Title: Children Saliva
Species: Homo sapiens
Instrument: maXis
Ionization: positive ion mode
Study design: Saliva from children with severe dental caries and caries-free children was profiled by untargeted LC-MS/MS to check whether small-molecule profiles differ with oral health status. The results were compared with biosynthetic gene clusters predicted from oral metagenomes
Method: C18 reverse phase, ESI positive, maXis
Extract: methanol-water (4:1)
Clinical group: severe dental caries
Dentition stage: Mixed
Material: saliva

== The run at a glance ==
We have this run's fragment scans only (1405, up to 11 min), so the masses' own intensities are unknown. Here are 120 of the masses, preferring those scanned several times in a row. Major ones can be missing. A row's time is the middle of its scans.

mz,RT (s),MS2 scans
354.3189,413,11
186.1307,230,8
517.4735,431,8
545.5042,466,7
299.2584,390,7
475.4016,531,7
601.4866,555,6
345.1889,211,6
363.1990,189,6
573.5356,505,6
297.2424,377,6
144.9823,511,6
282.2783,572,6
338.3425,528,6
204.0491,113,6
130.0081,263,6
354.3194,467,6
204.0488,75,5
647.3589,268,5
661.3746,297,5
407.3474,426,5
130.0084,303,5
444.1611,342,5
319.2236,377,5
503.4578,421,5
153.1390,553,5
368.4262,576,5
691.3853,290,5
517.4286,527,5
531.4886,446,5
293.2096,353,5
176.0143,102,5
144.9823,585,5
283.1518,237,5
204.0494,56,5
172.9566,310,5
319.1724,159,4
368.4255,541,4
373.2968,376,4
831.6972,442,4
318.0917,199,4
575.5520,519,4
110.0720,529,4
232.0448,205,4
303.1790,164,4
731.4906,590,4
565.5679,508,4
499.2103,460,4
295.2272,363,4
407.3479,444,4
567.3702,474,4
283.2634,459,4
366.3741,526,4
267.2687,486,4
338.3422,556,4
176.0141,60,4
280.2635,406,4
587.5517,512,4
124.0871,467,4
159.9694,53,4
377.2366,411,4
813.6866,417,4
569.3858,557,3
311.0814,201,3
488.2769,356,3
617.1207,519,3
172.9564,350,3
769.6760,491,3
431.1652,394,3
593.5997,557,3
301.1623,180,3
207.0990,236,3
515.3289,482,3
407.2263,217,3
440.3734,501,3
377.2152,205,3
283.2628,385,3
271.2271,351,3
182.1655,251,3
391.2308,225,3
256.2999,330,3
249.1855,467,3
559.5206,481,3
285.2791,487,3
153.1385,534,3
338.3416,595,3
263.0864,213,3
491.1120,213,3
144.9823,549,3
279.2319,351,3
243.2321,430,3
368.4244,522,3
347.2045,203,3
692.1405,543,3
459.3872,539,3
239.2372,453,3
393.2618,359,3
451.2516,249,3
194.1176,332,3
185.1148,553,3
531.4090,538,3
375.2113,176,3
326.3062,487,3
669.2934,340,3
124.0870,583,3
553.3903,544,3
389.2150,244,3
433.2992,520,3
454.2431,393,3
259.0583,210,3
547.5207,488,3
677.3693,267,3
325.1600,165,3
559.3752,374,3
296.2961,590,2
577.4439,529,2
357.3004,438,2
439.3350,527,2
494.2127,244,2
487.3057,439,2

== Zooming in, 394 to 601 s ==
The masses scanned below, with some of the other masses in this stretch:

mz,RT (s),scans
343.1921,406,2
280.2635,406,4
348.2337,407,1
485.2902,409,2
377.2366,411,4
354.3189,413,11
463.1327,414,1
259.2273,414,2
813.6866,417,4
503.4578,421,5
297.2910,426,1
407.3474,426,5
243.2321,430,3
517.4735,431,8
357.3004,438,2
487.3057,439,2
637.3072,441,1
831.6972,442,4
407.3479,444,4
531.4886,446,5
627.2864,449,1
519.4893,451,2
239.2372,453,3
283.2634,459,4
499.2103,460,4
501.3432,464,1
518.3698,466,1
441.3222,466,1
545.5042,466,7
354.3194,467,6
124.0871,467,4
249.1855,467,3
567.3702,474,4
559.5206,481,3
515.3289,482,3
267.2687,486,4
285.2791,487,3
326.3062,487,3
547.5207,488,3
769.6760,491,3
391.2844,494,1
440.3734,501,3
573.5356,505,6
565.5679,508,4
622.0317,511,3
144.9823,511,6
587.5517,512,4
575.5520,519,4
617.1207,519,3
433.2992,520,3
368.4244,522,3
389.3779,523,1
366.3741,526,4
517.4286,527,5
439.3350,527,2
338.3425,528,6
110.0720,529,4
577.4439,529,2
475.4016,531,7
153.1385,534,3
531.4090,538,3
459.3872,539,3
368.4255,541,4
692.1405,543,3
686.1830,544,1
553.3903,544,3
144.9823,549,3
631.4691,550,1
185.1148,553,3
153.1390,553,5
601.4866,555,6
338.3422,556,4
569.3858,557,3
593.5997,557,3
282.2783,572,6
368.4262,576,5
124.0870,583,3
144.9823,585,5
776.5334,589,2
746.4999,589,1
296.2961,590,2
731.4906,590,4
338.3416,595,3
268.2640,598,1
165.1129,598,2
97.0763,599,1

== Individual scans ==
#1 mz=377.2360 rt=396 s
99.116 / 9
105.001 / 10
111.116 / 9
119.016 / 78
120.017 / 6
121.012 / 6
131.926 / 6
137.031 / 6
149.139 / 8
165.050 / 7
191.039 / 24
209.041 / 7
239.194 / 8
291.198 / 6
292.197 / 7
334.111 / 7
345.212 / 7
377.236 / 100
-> Tentative composition C19H37O5S+.
Assigned peaks: 105.001 = C3H5O2S+ | 111.116 = C8H15+ | 119.016 = C4H7O2S+ | 291.198 = C15H31O3S+ loss of C4H6O2 | 377.236 = C19H37O5S+ (precursor)

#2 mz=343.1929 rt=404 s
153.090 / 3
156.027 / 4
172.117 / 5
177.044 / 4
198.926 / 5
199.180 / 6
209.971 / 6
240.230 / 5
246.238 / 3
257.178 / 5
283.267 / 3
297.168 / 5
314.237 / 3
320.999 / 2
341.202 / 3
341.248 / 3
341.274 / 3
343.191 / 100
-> Tentative composition C16H32NaO4S+. This ion alone may not settle the call.

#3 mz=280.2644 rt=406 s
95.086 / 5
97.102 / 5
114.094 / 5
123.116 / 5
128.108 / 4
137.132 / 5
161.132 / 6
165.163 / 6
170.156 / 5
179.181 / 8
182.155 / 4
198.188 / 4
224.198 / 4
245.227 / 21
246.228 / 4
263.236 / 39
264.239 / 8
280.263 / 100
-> A weak lead: FA 18:2 amide, C18H33NO, [M+H]+.
Assigned peaks: 95.086 = C7H11+ | 97.102 = C7H13+ | 123.116 = C9H15+ | 128.108 = C7H14NO+ | 137.132 = C10H17+ | 165.163 = C12H21+ | 182.155 = C11H20NO+ loss of C7H14 | 245.227 = C18H29+ loss of H2O + NH3 | 263.236 = C18H31O+ loss of NH3 | 280.263 = C18H34NO+ (precursor)

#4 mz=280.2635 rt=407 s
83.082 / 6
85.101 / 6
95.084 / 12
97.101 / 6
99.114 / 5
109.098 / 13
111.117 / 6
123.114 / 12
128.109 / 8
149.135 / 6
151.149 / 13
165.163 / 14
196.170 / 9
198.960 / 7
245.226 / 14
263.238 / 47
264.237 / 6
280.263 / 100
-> Ion formula C18H34NO+; adduct and structure open.

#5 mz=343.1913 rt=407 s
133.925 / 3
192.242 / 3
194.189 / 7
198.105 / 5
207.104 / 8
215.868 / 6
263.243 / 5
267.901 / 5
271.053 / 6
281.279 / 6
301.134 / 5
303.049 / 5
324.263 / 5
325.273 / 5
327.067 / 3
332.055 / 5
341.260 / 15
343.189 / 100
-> Tentative composition C16H32NaO4S+. This ion alone may not settle the call.

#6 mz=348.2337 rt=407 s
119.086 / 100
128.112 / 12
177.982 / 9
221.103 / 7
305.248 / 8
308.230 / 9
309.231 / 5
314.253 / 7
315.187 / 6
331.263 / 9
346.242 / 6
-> Fragments with one fitting formula: 119.086 C9H11+. Tentative formulas, best first: C24H30NO+ 0.10.

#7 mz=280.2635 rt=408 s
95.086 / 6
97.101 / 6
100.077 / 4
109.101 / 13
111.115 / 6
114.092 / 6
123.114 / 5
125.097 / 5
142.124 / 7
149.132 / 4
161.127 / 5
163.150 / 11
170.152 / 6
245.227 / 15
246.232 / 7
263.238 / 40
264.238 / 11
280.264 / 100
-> A weak lead: FA 18:2 amide, C18H33NO, [M+H]+.
Assigned peaks: 95.086 = C7H11+ | 97.101 = C7H13+ | 109.101 = C8H13+ | 114.092 = C6H12NO+ | 125.097 = C8H13O+ | 149.132 = C11H17+ | 245.227 = C18H29+ loss of H2O + NH3 | 263.238 = C18H31O+ loss of NH3 | 280.264 = C18H34NO+ (precursor)

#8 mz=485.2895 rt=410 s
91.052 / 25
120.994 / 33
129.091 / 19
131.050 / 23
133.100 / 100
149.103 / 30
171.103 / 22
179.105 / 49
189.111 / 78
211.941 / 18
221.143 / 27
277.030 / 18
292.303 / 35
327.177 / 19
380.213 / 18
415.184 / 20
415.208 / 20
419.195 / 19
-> [M+H]+ of C29H40O6; best candidate, uncertain: CCCc1ccc(C2OC(C(O)CO)C3OC(c4ccc(CCC)cc4)OC(CCC)C3O2)cc1. Much of the strong signal is not assigned to this ion.

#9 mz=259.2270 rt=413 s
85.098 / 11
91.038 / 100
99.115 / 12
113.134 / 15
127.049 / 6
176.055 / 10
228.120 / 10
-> Ion C15H31O3+, likely [M+H]+ of C15H30O3; structure open. This scan alone may not settle the call.
Ranked candidates for C15H30O3 [M+H]+: dodecyl 3-hydroxypropanoate, CCCCCCCCCCCCOC(=O)CCO, p=14% | dodecyl 2-hydroxypropanoate, CCCCCCCCCCCCOC(=O)C(C)O, p=4% | other, p=82%
Assigned peaks: 91.038 = C3H7O3+

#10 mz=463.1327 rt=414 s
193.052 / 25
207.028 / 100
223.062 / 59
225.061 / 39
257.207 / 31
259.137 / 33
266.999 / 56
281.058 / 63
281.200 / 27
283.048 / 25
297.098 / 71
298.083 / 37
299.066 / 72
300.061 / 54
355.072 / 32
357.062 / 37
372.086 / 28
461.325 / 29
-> Reads as siloxane background ion.

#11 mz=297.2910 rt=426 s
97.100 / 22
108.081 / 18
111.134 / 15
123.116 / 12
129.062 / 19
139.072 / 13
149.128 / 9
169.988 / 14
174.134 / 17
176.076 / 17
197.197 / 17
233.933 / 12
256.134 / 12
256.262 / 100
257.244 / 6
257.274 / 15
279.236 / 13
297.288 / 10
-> Ion formula C18H37N2O+; adduct and structure open. This scan alone may not settle the call.

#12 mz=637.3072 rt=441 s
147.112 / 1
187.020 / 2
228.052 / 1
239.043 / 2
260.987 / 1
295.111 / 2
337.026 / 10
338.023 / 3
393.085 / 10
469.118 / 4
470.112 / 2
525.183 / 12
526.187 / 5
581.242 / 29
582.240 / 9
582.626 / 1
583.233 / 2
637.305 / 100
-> Tentative composition C33H51O8P2+.
Ranked candidates for C33H50O8P2 [M+H]+: CC(C)(C)c1ccc(OP2(=O)OCC3(CO2)COP(=O)(Oc2ccc(C(C)(C)C)cc2C(C)(C)C)OC3)c(C(C)(C)C)c1, p=47% | other, p=53%
Assigned peaks: 239.043 = C4H17O7P2+ | 260.987 = C12H7O3P2+ | 295.111 = C22H15O+ | 393.085 = C15H23O8P2+ | 469.118 = C21H27O8P2+ | 525.183 = C25H35O8P2+ | 581.242 = C29H43O8P2+ loss of C4H8 | 637.305 = C33H51O8P2+ (precursor)

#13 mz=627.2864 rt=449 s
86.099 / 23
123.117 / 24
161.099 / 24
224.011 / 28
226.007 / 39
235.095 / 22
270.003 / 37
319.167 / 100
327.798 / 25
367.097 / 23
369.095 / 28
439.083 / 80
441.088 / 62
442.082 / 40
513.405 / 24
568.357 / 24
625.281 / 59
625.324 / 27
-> Fragments with one fitting formula: 123.117 C9H15+.

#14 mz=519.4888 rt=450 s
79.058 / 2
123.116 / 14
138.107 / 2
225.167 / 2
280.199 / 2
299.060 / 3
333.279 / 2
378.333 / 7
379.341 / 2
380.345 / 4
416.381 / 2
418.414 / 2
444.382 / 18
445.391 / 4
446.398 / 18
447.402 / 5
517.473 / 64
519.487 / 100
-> Tentative composition C33H63N2O2+. This scan alone may not settle the call.

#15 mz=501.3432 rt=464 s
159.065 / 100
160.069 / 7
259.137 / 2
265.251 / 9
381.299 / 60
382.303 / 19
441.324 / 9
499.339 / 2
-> Ion C27H49O8+, likely [M+H]+ of C27H48O8; structure open.
Assigned peaks: 159.065 = C7H11O4+ | 265.251 = C18H33O+ | 381.299 = C23H41O4+ | 441.324 = C25H45O6+ loss of C2H4O2

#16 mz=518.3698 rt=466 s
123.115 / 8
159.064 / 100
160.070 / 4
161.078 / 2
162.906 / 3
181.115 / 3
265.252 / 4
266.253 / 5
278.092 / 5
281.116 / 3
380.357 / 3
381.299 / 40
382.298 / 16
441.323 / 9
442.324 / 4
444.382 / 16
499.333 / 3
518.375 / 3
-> Elutes with scan 15, and the two masses fit one molecule, C27H48O8, as [M+H]+ there and [M+NH4]+ here. That would make the ion C27H52NO8+.
Ranked candidates for C27H48O8 [M+NH4]+: 2,3-diacetyloxypropyl 12-acetyloxyoctadecanoate, CCCCCCC(CCCCCCCCCCC(=O)OCC(COC(C)=O)OC(C)=O)OC(C)=O, p=18% | 1,3-diacetyloxypropan-2-yl 9-acetyloxyoctadecanoate, CCCCCCCCCC(CCCCCCCC(=O)OC(COC(C)=O)COC(C)=O)OC(C)=O, p=11% | 1,3-diacetyloxypropan-2-yl 10-acetyloxyoctadecanoate, CCCCCCCCC(CCCCCCCCC(=O)OC(COC(C)=O)COC(C)=O)OC(C)=O, p=9% | 2,3-diacetyloxypropyl 9-acetyloxyoctadecanoate, CCCCCCCCCC(CCCCCCCC(=O)OCC(COC(C)=O)OC(C)=O)OC(C)=O, p=7% | 2,3-diacetyloxypropyl 3-acetyloxyoctadecanoate, CCCCCCCCCCCCCCCC(CC(=O)OCC(COC(C)=O)OC(C)=O)OC(C)=O, p=5% | other, p=50%
Assigned peaks: 159.064 = C7H11O4+ | 265.252 = C18H33O+ | 381.299 = C23H41O4+ | 441.323 = C25H45O6+ loss of C2H7NO2

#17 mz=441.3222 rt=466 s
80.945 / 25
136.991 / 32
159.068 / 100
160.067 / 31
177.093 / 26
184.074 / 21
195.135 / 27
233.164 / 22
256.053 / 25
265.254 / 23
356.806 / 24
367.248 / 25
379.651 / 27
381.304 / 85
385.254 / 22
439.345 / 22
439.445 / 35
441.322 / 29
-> Tentative composition C25H45O6+. Much of the strong signal is not assigned to this ion.

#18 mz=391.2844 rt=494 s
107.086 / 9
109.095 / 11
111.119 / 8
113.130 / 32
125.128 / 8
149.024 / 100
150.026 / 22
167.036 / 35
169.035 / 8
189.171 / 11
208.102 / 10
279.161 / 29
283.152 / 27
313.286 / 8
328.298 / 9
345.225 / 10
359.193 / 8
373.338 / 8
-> Ion C24H39O4+, likely [M+H]+ of C24H38O4; structure open. Much of the strong signal is not assigned to this ion.

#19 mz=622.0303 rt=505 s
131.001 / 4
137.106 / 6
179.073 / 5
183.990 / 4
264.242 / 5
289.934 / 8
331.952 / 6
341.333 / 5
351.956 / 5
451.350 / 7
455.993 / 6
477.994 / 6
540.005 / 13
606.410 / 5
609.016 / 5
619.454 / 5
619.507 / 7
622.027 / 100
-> Unknown.

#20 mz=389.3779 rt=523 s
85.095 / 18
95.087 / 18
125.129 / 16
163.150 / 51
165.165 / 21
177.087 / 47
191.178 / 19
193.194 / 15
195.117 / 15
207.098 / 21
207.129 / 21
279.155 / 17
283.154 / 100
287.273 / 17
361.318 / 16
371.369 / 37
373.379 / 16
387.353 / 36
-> Tentative composition C27H49O+. Much of the strong signal is not assigned to this ion.

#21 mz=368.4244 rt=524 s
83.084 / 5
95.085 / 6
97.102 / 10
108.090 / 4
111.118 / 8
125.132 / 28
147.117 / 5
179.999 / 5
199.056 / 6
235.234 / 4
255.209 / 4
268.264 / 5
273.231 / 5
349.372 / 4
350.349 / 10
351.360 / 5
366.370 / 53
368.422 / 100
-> Fragments with one fitting formula: 147.117 C11H15+, 125.132 C9H17+, 111.118 C8H15+, 97.102 C7H13+, 95.085 C7H11+.

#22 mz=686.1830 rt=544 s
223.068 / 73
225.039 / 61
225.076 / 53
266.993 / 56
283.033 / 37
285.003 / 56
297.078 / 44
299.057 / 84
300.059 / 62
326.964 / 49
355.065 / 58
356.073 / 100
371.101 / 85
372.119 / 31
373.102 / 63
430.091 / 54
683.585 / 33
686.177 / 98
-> Reads as siloxane background ion. This scan alone may not settle the call.

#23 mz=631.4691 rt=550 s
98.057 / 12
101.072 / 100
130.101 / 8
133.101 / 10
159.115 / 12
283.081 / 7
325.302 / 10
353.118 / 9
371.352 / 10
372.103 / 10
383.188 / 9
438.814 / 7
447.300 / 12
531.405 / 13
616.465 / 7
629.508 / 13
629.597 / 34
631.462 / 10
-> Fragments with one fitting formula: 133.101 C10H13+, 101.072 C4H9N2O+.

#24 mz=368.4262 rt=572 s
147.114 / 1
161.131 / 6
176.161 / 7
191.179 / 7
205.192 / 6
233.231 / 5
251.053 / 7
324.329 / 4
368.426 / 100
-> Tentative composition C25H54N+.

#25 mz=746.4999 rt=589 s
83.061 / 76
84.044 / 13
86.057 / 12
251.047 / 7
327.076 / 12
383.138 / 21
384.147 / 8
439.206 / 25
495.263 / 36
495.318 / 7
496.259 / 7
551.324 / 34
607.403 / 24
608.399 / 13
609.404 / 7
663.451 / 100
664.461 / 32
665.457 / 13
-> Fragments with one fitting formula: 84.044 C4H6NO+, 83.061 C4H7N2+.

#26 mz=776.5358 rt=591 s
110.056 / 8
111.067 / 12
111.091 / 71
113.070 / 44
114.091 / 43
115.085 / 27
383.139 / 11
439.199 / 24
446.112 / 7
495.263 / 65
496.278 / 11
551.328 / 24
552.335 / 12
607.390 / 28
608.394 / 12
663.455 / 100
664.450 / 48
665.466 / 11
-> Fragments with one fitting formula: 111.091 C6H11N2+.

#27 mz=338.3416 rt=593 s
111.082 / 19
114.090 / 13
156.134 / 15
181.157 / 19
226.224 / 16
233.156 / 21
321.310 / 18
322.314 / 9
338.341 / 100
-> Ion C22H44NO+, likely [M+H]+ of C22H43NO; structure open.

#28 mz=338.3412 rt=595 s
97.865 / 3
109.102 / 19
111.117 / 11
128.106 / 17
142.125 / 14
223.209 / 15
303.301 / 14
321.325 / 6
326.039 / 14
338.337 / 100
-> Fragments with one fitting formula: 111.117 C8H15+, 109.102 C8H13+.

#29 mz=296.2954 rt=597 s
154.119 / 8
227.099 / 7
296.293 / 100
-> Ion formula C19H38NO+; adduct and structure open. This scan alone may not settle the call.

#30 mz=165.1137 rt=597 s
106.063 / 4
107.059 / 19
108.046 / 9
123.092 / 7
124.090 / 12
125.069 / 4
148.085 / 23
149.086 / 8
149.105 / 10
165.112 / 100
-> Tentative composition C8H13N4+. This scan alone may not settle the call.

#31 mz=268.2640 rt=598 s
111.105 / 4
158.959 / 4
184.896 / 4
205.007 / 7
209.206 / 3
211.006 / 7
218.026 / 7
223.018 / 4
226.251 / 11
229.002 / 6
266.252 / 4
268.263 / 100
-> Tentative composition C17H34NO+. This scan alone may not settle the call.

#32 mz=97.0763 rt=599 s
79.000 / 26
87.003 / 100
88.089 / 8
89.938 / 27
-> Ion C5H9N2+, likely [M+H]+ of C5H8N2; structure open. Much of the strong signal is not assigned to this ion.

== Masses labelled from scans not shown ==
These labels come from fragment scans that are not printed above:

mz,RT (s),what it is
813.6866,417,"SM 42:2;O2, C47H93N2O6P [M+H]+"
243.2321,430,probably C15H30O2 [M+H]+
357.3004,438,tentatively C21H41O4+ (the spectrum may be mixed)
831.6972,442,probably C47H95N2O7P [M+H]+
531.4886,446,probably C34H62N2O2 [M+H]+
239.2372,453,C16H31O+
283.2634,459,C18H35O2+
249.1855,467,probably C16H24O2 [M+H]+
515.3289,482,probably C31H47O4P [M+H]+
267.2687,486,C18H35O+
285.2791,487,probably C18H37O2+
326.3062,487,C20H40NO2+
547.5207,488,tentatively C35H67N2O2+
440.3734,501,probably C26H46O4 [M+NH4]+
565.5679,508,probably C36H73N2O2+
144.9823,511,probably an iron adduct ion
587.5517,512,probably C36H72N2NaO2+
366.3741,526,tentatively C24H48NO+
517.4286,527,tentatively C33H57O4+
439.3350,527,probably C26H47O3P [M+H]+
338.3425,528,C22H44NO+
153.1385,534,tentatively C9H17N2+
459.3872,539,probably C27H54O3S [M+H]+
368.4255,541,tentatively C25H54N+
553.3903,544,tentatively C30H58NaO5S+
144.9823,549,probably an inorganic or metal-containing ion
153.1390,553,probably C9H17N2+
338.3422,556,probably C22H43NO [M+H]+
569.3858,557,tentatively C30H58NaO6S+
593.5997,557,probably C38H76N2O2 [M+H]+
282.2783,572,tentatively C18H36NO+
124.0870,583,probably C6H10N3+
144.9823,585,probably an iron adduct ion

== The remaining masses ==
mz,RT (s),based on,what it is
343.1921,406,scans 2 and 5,tentatively C16H32NaO4S+
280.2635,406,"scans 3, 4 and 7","tentatively FA 18:2 amide, C18H33NO [M+H]+"
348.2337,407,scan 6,unassigned
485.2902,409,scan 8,"tentatively CCCc1ccc(C2OC(C(O)CO)C3OC(c4ccc(CCC)cc4)OC(CCC)C3O2)cc1, C29H40O6 [M+H]+ (the spectrum may be mixed)"
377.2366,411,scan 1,tentatively C19H37O5S+
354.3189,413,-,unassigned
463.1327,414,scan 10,probably a siloxane background ion
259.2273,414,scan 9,probably C15H30O3 [M+H]+
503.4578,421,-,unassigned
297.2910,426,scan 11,probably C18H37N2O+
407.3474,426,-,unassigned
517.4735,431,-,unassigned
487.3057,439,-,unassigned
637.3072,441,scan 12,tentatively C33H51O8P2+
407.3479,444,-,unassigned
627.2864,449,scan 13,unassigned
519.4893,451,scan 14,tentatively C33H63N2O2+
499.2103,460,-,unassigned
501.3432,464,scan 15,probably C27H48O8 [M+H]+
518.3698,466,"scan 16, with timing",probably [M+NH4]+ of the molecule that gives 501.3432 (C27H48O8)
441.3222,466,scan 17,tentatively C25H45O6+ (the spectrum may be mixed)
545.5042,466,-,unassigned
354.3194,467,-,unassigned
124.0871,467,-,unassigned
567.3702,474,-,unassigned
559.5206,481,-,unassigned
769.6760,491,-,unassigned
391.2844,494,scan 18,probably C24H38O4 [M+H]+ (the spectrum may be mixed)
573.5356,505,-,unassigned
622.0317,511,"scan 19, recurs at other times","unassigned (perhaps background, or a peak's tail)"
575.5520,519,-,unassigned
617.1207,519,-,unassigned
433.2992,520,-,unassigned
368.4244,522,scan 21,unassigned
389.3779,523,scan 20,tentatively C27H49O+ (the spectrum may be mixed)
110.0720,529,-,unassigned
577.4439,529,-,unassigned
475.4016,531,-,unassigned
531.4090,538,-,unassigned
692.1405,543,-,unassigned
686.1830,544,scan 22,probably a siloxane background ion
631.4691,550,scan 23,unassigned
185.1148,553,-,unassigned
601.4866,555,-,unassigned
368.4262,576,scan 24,tentatively C25H54N+
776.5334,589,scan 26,unassigned
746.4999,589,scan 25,unassigned
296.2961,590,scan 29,probably C19H38NO+
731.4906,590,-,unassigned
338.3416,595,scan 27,probably C22H43NO [M+H]+
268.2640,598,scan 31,tentatively C17H34NO+
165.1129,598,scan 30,tentatively C8H13N4+
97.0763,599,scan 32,probably C5H8N2 [M+H]+ (the spectrum may be mixed)

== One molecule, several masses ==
- At 464 s, 2 masses probably come from one molecule, C27H48O8: 501.3432 [M+H]+ and 518.3698 [M+NH4]+.